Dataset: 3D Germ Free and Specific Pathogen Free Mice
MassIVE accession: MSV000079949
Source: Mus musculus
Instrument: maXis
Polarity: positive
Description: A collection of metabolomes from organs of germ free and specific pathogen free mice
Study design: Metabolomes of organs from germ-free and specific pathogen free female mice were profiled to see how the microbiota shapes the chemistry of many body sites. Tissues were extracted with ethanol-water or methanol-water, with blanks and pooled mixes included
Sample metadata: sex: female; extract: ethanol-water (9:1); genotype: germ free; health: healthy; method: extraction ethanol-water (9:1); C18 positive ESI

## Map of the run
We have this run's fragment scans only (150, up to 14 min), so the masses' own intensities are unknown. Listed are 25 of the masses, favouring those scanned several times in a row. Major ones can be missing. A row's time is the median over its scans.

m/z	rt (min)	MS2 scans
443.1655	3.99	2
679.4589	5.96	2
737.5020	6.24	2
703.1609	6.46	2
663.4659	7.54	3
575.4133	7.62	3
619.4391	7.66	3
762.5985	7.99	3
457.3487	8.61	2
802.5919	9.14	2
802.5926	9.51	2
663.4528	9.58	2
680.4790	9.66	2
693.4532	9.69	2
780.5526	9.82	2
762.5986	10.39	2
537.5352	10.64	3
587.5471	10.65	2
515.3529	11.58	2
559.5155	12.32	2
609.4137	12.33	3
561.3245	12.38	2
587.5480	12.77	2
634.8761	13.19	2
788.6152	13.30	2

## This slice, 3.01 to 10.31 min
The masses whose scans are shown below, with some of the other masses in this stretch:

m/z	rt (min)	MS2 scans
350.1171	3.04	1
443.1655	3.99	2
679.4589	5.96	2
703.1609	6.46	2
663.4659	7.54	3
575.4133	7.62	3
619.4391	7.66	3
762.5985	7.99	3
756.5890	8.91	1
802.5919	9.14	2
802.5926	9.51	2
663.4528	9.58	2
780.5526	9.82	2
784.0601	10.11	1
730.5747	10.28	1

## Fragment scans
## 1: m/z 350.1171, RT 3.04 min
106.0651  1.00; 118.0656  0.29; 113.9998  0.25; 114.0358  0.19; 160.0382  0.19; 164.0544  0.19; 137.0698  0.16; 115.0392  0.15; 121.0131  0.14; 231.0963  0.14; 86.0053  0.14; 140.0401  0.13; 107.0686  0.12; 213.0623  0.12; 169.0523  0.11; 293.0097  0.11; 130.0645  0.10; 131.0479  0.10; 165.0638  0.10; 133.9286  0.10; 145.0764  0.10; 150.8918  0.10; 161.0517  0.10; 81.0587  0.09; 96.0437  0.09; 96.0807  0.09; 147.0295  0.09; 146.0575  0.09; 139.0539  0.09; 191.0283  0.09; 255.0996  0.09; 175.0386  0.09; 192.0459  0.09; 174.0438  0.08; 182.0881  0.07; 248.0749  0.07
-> Tentatively Ampicillin, CC1(C)SC2C(NC(=O)C(N)c3ccccc3)C(=O)N2C1C(=O)O or a related isomer (C16H19N3O4S, [M+H]+). Estimated probability 0.61.
Peak assignments:
m/z 86.0053 C3H4NS+
m/z 96.0437 C5H6NO+
m/z 96.0807 C6H10N+
m/z 106.0651 C7H8N+
m/z 113.9998 C4H4NOS+
m/z 115.0392 C5H7O3+
m/z 118.0656 C8H8N+
m/z 130.0645 C9H8N+
m/z 131.0479 C7H5N3+•
m/z 140.0401 C6H8N2S+•
m/z 145.0764 C9H9N2+
m/z 175.0386 C10H7O3+
m/z 191.0283 C9H7N2OS+
m/z 231.0963 C13H15N2S+
m/z 248.0749 C13H14NO2S+

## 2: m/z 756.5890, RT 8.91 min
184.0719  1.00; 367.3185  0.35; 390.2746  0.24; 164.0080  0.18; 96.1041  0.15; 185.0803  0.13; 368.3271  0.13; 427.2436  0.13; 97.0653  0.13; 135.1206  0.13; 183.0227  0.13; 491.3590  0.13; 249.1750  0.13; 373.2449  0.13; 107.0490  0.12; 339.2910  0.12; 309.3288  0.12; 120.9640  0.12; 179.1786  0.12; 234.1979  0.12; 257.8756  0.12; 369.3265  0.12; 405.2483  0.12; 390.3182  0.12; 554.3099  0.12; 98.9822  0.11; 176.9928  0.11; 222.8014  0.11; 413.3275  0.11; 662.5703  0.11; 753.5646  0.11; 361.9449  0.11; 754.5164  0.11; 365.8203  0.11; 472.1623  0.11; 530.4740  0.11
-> Ion formula probably C43H83NO7P+.

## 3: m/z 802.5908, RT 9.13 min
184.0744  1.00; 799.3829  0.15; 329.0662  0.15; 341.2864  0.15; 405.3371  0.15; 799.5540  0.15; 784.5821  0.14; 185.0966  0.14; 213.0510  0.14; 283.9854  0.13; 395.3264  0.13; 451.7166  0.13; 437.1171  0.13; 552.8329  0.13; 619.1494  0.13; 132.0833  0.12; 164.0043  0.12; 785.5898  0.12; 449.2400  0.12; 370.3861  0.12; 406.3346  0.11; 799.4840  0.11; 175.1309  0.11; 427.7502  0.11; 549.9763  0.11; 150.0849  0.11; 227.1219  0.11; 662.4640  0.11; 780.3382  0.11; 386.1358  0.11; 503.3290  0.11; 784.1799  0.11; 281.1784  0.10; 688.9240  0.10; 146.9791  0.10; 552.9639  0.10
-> Ion formula probably C44H85NO9P+. A better scan would help confirm this.

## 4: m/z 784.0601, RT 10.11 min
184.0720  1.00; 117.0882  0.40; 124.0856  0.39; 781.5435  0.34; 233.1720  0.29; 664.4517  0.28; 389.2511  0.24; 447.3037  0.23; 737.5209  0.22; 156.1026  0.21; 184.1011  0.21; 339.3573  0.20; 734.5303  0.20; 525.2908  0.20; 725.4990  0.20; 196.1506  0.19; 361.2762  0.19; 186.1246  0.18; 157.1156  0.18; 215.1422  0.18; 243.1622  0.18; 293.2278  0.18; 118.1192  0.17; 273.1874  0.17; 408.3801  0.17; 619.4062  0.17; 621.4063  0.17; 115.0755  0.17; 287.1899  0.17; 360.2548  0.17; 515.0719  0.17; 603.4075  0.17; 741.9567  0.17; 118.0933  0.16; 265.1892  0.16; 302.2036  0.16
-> Fragments with one fitting formula: 156.1026 C8H14NO2+, 115.0755 C6H11O2+. Formula: undetermined. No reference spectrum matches.

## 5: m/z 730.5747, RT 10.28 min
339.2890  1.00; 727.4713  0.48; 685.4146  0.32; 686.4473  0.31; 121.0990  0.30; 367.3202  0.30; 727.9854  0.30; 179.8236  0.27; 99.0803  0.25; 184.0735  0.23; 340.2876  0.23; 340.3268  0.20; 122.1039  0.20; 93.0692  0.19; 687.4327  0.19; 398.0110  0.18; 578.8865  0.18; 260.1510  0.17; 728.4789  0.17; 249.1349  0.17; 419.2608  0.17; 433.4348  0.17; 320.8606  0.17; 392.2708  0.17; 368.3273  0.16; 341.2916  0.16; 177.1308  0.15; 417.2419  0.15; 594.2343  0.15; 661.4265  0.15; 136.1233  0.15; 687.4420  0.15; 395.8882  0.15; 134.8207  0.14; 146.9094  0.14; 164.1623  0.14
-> Ion formula probably C41H81NO7P+. Much of the strong signal is not assigned to this ion.

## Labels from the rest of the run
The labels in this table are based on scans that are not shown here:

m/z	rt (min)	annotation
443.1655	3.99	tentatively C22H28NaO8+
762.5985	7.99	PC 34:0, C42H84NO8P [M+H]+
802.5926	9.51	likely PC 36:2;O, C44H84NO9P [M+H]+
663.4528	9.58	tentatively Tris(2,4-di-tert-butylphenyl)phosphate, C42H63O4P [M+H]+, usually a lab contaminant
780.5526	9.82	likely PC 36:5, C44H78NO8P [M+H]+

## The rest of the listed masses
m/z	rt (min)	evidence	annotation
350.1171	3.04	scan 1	tentatively Ampicillin or an isomer, C16H19N3O4S [M+H]+
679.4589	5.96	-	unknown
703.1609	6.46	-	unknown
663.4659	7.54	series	likely a PEG-type polymer or detergent, one of a series 44.026 Da apart in neutral mass
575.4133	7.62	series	likely a PEG-type polymer or detergent, one of a series 44.026 Da apart in neutral mass
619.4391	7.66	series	likely a PEG-type polymer or detergent, one of a series 44.026 Da apart in neutral mass
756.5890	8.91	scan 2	tentatively C43H83NO7P+
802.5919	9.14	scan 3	tentatively C44H85NO9P+
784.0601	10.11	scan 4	unknown
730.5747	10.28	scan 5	tentatively C41H81NO7P+ (the spectrum may be mixed)